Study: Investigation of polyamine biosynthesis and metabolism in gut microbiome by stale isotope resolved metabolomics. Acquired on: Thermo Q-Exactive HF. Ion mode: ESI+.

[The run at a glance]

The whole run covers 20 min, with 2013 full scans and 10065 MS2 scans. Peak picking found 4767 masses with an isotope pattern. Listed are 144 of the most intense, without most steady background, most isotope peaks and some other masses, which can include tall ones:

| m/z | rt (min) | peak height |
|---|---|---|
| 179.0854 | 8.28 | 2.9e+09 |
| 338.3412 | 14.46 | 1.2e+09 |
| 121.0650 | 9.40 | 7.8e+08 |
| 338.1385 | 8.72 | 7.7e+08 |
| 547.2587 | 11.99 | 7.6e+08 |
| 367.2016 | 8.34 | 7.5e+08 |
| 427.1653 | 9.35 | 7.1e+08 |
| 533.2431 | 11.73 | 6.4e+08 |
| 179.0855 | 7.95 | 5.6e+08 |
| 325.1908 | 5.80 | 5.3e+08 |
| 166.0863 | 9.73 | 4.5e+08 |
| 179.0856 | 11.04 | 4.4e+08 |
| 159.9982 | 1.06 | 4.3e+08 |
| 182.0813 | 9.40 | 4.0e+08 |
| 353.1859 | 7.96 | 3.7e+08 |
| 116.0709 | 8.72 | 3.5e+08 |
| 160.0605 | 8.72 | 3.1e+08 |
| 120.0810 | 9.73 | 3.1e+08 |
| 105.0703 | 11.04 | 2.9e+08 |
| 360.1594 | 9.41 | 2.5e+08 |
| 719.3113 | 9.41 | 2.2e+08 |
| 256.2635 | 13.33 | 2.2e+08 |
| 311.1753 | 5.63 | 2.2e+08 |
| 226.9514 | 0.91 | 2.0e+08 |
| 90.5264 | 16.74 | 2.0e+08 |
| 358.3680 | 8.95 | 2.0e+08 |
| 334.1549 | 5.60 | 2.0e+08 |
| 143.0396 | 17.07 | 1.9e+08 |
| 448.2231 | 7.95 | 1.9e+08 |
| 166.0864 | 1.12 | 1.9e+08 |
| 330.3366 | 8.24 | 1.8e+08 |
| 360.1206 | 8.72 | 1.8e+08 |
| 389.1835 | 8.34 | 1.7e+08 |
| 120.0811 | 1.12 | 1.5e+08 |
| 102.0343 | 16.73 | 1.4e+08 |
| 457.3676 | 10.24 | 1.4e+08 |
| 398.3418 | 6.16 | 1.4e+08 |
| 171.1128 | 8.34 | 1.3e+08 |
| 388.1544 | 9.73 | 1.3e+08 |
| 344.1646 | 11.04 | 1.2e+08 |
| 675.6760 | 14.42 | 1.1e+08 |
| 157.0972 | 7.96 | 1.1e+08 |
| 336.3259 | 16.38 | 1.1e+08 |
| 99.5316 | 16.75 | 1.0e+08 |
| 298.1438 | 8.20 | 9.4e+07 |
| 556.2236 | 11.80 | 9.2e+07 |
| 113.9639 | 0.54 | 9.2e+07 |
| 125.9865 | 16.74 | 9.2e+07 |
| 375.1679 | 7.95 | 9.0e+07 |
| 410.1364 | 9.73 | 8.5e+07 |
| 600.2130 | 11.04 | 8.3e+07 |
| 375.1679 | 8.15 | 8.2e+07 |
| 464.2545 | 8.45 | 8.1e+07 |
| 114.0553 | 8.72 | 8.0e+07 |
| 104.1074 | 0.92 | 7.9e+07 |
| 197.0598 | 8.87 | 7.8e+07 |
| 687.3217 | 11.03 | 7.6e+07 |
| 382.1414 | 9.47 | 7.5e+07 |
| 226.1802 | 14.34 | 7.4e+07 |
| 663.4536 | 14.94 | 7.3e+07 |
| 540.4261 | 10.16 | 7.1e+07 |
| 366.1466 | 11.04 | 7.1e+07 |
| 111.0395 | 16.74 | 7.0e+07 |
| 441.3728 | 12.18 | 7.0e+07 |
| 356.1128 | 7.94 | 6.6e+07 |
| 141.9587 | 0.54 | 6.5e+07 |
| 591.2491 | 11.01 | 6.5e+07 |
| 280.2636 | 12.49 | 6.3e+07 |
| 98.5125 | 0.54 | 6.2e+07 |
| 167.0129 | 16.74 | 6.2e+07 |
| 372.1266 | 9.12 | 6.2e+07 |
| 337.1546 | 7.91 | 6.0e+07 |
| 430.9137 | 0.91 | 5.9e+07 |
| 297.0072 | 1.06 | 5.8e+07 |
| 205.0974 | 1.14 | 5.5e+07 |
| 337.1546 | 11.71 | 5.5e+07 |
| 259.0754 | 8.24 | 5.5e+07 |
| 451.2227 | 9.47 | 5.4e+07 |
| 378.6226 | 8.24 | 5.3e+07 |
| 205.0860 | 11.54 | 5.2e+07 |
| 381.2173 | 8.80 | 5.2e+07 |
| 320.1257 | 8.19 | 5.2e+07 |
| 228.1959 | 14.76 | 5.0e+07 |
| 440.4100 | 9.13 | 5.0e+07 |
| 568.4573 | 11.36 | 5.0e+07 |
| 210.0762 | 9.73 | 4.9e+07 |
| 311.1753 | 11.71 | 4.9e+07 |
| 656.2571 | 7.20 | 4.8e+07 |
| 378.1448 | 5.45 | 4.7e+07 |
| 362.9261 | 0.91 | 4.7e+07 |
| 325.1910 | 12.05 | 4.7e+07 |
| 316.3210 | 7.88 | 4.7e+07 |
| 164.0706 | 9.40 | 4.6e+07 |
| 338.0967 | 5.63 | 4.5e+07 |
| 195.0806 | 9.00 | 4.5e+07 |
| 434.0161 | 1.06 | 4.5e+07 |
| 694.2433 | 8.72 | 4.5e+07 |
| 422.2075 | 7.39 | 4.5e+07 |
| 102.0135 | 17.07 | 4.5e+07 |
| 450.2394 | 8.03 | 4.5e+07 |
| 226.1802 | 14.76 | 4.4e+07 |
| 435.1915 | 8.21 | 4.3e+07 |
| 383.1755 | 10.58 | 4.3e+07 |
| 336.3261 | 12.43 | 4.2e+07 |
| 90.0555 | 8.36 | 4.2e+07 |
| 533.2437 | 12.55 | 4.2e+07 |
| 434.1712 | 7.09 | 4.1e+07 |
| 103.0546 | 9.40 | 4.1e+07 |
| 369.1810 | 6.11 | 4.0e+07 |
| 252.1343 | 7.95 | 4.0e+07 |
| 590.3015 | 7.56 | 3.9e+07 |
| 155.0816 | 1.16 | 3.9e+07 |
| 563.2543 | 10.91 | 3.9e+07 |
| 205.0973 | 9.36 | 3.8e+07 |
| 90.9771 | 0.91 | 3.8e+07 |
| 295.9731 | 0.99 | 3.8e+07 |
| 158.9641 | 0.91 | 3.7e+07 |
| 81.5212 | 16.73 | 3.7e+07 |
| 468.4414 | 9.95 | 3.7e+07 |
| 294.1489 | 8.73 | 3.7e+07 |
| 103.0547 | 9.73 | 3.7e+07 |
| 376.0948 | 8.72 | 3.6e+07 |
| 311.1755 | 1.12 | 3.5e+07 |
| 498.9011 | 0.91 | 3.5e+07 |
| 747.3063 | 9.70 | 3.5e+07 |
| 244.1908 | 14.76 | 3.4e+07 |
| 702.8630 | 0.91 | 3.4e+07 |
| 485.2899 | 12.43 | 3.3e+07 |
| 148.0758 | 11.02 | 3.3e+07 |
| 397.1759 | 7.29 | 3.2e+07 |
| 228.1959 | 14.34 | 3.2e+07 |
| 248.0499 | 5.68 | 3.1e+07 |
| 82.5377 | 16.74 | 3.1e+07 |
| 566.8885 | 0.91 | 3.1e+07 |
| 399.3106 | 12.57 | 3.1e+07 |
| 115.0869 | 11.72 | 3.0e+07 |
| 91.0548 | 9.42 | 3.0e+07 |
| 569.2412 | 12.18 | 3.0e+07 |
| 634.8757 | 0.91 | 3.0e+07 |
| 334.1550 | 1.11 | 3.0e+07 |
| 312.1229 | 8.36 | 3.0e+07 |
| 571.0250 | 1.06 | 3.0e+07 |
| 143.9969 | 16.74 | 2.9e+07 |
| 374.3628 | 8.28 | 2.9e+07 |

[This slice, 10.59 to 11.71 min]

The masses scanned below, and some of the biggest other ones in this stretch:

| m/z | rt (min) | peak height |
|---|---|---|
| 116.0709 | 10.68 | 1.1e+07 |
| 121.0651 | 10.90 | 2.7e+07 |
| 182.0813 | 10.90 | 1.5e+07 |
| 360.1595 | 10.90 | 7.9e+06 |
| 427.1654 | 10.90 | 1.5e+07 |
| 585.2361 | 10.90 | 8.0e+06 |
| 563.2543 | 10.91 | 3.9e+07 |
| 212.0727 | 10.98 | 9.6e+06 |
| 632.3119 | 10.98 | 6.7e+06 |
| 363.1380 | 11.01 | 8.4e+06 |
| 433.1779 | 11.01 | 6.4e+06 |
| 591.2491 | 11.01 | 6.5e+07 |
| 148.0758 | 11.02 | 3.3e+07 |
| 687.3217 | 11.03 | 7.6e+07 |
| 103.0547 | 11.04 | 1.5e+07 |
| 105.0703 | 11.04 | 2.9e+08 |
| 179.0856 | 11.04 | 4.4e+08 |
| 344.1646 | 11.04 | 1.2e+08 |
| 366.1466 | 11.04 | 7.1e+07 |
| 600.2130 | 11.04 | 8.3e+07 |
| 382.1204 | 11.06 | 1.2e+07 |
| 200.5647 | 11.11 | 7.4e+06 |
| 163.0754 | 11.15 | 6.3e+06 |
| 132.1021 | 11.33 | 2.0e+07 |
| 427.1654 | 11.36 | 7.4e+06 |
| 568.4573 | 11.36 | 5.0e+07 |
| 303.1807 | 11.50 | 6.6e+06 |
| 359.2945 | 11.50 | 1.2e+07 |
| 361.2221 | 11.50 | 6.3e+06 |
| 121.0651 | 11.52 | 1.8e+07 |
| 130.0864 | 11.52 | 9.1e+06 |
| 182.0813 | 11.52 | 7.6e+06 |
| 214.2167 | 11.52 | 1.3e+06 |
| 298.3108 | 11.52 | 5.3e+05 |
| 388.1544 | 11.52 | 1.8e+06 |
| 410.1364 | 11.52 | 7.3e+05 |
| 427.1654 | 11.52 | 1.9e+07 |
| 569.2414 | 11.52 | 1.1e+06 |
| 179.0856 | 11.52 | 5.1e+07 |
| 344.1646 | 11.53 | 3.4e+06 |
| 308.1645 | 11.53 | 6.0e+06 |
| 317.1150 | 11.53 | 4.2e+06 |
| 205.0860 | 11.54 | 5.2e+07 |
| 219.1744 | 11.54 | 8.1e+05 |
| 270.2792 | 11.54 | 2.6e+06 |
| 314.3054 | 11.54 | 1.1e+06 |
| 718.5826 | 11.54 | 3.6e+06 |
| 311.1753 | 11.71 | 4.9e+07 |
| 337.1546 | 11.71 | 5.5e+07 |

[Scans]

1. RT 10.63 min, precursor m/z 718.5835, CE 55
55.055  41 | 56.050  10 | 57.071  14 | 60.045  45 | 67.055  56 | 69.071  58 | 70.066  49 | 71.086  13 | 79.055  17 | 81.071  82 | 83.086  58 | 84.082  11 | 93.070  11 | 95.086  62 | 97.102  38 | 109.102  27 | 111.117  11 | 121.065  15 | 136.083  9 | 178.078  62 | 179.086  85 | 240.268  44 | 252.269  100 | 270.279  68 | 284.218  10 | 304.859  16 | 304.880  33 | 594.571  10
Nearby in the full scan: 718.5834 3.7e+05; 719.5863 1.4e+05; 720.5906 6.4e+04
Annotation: A weak lead: HexCer 34:0;O3, C40H79NO9, [M+H]+.

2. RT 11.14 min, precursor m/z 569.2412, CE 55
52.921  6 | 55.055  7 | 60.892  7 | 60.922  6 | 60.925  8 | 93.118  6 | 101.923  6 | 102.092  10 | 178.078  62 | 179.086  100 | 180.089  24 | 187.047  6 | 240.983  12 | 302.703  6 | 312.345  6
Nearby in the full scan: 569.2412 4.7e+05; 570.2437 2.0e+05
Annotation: Likely formula C35H34N2O4 ([M+Na]+, ion C35H34N2NaO4+). Another ion of the same compound would help confirm this.

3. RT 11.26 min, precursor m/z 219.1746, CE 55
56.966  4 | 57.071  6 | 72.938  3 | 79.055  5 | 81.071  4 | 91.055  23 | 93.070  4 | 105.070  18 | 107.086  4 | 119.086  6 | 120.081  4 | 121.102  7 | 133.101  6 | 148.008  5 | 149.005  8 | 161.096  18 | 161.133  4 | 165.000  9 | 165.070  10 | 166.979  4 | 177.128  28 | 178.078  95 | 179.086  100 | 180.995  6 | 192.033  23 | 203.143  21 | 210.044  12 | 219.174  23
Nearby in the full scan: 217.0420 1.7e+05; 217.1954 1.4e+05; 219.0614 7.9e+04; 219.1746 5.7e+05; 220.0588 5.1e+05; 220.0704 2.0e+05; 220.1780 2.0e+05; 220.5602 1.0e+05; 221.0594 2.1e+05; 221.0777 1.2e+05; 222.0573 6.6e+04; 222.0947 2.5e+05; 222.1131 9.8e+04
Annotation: Precursor loses C3H6 to 177.128. The ion is C15H23O+. Some main peaks are unassigned, so the spectrum may be mixed.

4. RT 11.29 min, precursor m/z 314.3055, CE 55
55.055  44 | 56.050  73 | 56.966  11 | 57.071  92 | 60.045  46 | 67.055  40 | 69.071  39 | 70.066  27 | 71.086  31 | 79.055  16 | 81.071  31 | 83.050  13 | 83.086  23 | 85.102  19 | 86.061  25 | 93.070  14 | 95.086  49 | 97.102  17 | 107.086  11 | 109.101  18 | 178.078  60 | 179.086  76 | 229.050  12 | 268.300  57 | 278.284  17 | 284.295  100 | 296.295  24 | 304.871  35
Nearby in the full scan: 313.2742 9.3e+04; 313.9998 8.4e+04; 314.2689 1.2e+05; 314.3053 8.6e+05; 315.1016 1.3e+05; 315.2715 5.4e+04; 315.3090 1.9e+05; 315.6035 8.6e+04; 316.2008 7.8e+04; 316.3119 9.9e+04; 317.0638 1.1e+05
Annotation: The ion is C19H40NO2+.

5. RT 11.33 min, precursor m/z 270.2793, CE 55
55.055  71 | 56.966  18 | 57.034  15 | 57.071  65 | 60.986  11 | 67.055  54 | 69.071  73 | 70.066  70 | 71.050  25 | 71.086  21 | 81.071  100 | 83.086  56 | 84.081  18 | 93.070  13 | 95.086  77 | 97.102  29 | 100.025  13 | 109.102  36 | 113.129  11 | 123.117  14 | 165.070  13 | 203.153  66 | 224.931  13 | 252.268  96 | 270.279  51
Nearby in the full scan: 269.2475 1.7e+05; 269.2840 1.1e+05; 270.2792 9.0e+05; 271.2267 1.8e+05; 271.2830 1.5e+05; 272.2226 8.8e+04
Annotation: Peaks explained: 95.086 C7H11+, 81.071 C6H9+, 69.071 C5H9+, 55.055 C4H7+. Likely formula C17H35NO ([M+H]+, ion C17H36NO+).

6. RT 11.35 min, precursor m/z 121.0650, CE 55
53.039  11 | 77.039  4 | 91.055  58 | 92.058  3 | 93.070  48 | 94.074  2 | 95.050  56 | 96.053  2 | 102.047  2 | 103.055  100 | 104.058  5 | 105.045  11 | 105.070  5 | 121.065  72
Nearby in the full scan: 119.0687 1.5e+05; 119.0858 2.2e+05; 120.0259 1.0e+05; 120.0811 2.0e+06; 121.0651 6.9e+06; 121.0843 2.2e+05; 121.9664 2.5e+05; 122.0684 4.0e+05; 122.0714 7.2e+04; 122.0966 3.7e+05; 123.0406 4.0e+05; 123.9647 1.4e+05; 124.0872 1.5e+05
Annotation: The ion is C8H9O+. May be an in-source fragment.

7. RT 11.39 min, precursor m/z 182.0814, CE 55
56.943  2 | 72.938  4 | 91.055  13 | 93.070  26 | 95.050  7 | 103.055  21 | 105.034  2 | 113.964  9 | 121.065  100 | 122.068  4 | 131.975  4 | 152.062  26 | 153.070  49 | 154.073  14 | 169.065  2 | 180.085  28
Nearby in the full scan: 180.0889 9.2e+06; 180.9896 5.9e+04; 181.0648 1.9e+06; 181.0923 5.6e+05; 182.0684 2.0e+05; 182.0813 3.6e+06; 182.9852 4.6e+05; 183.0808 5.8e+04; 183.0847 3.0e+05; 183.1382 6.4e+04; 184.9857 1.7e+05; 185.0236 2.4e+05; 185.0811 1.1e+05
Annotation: Assigned ions: 121.065 C8H9O+, 103.055 C8H7+, 93.070 C7H9+. The ion is C9H12NO3+.

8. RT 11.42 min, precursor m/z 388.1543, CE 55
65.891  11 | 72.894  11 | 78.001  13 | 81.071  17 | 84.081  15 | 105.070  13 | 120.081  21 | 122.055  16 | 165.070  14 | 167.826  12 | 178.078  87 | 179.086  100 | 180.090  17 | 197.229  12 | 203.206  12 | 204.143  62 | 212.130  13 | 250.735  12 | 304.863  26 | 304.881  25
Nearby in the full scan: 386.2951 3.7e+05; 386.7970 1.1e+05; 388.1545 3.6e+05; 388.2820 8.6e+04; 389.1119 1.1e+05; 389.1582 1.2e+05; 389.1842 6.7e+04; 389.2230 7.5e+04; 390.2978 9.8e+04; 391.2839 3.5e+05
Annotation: Fragment formulas: 179.086 C14H11+, 120.081 C8H10N+, 81.071 C6H9+. Best ion formula, uncertain: C24H22NO4+.

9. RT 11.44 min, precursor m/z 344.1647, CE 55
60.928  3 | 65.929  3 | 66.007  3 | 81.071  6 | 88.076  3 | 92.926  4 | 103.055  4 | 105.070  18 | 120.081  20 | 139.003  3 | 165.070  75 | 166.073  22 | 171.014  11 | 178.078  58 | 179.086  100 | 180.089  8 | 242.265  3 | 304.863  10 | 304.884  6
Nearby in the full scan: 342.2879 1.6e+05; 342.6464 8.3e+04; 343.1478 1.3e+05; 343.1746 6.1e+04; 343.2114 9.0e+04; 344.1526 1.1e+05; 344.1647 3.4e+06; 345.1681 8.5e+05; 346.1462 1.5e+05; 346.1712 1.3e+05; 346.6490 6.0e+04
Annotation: Fragments: 179.086 C14H11+, 165.070 C13H9+, 120.081 C8H10N+. Likely formula C23H21NO2 ([M+H]+, ion C23H22NO2+).

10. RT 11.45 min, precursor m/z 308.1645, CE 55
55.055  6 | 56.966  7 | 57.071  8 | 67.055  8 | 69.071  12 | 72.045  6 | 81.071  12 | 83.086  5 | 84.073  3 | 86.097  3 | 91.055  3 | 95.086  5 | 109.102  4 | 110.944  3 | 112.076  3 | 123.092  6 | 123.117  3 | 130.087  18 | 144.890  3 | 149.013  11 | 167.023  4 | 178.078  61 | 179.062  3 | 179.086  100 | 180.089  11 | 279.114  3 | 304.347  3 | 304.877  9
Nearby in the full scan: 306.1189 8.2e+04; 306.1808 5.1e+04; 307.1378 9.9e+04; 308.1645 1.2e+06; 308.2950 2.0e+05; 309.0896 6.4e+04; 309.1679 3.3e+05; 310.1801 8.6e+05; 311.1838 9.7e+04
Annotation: Likely formula C20H21NO2 ([M+H]+, ion C20H22NO2+). Class: Fluorenes.
Structure candidates for C20H21NO2 [M+H]+, most likely first:
  9H-fluoren-9-ylmethyl 2-methylpyrrolidine-1-carboxylate, CC1CCCN1C(=O)OCC1c2ccccc2-c2ccccc21 (5%)
  9H-fluoren-9-ylmethyl piperidine-1-carboxylate, O=C(OCC1c2ccccc2-c2ccccc21)N1CCCCC1 (5%)
  none of these (90%)

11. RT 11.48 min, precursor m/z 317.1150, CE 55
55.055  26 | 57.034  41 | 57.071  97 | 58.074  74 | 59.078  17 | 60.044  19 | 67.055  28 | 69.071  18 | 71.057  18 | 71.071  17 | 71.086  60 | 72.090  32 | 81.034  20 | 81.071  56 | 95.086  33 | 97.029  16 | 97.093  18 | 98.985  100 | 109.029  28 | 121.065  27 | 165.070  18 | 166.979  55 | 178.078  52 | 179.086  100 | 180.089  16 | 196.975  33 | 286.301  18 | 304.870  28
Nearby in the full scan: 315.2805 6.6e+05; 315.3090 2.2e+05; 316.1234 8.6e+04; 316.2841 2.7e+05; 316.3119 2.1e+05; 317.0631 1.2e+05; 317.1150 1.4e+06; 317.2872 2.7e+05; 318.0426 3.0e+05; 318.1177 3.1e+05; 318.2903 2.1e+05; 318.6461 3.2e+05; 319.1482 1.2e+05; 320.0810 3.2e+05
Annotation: Tentatively Dibutyl phthalate, CCCCOC(=O)c1ccccc1C(=O)OCCCC or a related isomer (C16H22O4, [M+K]+). Class: Benzene and substituted derivatives. Another ion of the same compound would help confirm this.

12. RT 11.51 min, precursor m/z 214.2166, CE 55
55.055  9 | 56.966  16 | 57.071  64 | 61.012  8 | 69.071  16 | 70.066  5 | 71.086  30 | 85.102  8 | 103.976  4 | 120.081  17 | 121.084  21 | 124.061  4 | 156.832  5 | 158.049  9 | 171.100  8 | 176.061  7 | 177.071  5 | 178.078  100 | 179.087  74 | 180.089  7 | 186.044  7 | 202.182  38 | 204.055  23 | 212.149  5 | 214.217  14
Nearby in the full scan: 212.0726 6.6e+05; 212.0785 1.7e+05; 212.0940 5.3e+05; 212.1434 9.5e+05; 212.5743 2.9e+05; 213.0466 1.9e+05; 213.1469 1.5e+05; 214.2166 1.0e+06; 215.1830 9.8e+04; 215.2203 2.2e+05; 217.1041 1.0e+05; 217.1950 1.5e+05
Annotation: Best ion formula, uncertain: C13H28NO+. This spectrum alone may not be enough to confirm it. Some main peaks are unassigned, so the spectrum may be mixed.

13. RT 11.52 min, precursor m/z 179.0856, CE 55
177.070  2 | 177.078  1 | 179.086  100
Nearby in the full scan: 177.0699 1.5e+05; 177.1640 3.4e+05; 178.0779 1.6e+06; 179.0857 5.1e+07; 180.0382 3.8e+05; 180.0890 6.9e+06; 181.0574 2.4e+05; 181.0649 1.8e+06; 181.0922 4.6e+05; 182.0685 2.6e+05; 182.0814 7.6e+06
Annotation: The ion is C14H11+.

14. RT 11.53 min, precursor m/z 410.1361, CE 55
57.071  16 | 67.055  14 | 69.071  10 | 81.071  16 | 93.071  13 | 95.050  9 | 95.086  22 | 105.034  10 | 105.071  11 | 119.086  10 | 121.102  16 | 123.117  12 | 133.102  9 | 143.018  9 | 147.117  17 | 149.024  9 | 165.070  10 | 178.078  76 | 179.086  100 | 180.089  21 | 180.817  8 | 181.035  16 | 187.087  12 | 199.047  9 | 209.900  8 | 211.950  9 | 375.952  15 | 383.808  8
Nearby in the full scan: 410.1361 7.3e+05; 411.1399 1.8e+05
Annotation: Best ion formula, uncertain: C24H21NNaO4+. Another ion of the same compound would help confirm this.

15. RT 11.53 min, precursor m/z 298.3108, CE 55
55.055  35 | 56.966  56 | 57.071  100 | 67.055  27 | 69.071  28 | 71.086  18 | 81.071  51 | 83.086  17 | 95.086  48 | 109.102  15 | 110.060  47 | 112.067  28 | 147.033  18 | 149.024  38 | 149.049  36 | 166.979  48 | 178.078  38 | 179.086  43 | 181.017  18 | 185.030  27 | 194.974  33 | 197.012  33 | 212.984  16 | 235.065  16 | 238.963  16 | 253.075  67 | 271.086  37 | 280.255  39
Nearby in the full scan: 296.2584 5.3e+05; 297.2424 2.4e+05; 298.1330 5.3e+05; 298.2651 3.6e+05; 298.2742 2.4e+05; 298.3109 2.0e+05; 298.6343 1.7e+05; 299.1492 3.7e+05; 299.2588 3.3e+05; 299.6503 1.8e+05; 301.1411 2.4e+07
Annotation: Best ion formula, uncertain: C19H40NO+. Some main peaks are unassigned, so the spectrum may be mixed. The spectrum may be mixed.

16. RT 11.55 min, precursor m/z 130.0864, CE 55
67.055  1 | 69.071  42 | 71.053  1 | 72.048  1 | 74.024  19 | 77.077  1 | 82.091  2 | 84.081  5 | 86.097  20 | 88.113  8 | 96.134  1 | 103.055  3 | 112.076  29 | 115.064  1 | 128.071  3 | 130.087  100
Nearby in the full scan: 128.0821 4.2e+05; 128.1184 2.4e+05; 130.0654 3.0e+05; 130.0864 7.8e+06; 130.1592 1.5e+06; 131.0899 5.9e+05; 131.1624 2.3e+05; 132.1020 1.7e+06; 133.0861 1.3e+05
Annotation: Appears at about the same time as scan 10, whose fragments include this mass, so it may be a piece broken off in the ion source. From this scan alone: Fragments: 112.076 C6H10NO+, 69.071 C5H9+. Likely formula C6H11NO2 ([M+H]+, ion C6H12NO2+).
Structure candidates for C6H11NO2 [M+H]+, most likely first:
  1-Piperidine carboxylic acid, O=C(O)N1CCCCC1 (18%)
  none of these (82%)

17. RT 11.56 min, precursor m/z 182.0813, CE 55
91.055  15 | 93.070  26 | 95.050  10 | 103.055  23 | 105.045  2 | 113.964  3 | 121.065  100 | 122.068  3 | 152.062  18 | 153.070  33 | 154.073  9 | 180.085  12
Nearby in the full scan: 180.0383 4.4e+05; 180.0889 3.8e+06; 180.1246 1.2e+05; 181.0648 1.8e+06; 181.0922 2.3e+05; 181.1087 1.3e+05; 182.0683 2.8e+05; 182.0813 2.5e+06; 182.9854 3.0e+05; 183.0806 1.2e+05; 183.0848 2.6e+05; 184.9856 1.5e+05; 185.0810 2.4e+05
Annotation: The ion is C9H12NO3+.

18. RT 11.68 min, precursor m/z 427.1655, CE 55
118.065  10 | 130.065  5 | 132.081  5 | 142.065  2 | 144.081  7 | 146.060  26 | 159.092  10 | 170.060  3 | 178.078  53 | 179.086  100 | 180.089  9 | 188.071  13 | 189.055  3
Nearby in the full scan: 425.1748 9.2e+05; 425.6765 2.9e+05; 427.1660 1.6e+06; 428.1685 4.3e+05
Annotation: C26H22N2O4, [M+H]+, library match (level 2). SMILES O=C(NC(Cc1c[nH]c2ccccc12)C(=O)O)OCC1c2ccccc2-c2ccccc21

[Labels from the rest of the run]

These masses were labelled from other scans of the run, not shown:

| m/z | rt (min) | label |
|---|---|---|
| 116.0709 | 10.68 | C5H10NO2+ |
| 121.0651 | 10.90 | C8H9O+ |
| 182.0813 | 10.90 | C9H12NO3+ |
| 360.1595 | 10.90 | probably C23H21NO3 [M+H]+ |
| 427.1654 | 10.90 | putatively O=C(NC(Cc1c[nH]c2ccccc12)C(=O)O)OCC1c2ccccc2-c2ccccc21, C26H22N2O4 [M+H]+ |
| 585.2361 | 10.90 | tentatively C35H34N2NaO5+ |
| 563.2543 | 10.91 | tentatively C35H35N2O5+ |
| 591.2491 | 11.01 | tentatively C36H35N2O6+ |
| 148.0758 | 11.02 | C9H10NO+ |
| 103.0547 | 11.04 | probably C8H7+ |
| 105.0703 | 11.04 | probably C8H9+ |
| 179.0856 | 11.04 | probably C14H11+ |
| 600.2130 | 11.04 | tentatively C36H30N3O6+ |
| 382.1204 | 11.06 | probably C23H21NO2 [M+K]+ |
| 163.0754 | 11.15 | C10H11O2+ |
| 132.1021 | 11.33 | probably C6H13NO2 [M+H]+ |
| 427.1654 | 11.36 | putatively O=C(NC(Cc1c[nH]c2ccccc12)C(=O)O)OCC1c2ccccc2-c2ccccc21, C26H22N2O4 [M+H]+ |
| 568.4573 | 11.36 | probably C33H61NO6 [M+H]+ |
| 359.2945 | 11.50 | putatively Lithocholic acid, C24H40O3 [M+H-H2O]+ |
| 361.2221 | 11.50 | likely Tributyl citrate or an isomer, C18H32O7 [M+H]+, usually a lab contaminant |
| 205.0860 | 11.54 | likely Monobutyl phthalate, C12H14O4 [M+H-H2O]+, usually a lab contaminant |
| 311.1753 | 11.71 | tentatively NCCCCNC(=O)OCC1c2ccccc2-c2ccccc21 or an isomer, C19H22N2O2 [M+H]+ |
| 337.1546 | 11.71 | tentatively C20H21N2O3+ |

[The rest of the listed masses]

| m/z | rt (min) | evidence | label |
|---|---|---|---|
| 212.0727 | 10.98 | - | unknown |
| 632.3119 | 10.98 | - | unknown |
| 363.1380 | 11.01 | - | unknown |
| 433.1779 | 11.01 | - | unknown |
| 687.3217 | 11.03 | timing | probably [2M+H]+ of the molecule that gives 382.1204 (C23H21NO2) |
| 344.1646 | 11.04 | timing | probably [M+H]+ of the molecule that gives 382.1204 (C23H21NO2) |
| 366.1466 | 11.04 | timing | probably [M+Na]+ of the molecule that gives 382.1204 (C23H21NO2) |
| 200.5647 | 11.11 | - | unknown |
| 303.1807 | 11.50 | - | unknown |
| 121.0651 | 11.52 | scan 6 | C8H9O+ |
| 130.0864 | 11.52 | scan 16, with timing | C6H12NO2+, probably an in-source fragment of the molecule that gives 308.1645 (C20H21NO2) |
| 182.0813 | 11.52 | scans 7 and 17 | C9H12NO3+ |
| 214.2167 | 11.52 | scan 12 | tentatively C13H28NO+ (the spectrum may be mixed) |
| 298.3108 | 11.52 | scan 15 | tentatively C19H40NO+ (the spectrum may be mixed) |
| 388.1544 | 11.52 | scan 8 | tentatively C24H22NO4+ |
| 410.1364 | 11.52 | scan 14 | tentatively C24H21NNaO4+ |
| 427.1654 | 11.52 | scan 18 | putatively O=C(NC(Cc1c[nH]c2ccccc12)C(=O)O)OCC1c2ccccc2-c2ccccc21, C26H22N2O4 [M+H]+ |
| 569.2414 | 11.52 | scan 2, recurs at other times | probably C35H34N2O4 [M+Na]+ (perhaps background, or a peak's tail) |
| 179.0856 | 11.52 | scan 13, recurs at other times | probably C14H11+ (perhaps background, or a peak's tail) |
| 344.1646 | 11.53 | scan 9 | probably C23H21NO2 [M+H]+ |
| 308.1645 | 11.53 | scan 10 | probably C20H21NO2 [M+H]+ |
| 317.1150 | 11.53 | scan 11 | tentatively Dibutyl phthalate or an isomer, C16H22O4 [M+K]+, usually a lab contaminant |
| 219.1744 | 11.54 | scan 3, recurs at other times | probably C15H23O+ (the spectrum may be mixed) (perhaps background, or a peak's tail) |
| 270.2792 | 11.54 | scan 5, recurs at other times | probably C17H35NO [M+H]+ (perhaps background, or a peak's tail) |
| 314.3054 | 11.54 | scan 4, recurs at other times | C19H40NO2+ (perhaps background, or a peak's tail) |
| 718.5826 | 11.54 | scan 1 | tentatively HexCer 34:0;O3, C40H79NO9 [M+H]+ |

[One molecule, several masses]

- At 11.06 min, 4 masses probably come from one molecule, C23H21NO2: 382.1204 [M+K]+, 344.1646 [M+H]+, 366.1466 [M+Na]+ and 687.3217 [2M+H]+.
- At 11.53 min, 2 masses probably come from one molecule, C20H21NO2: 308.1645 [M+H]+ and 130.0864 fragment.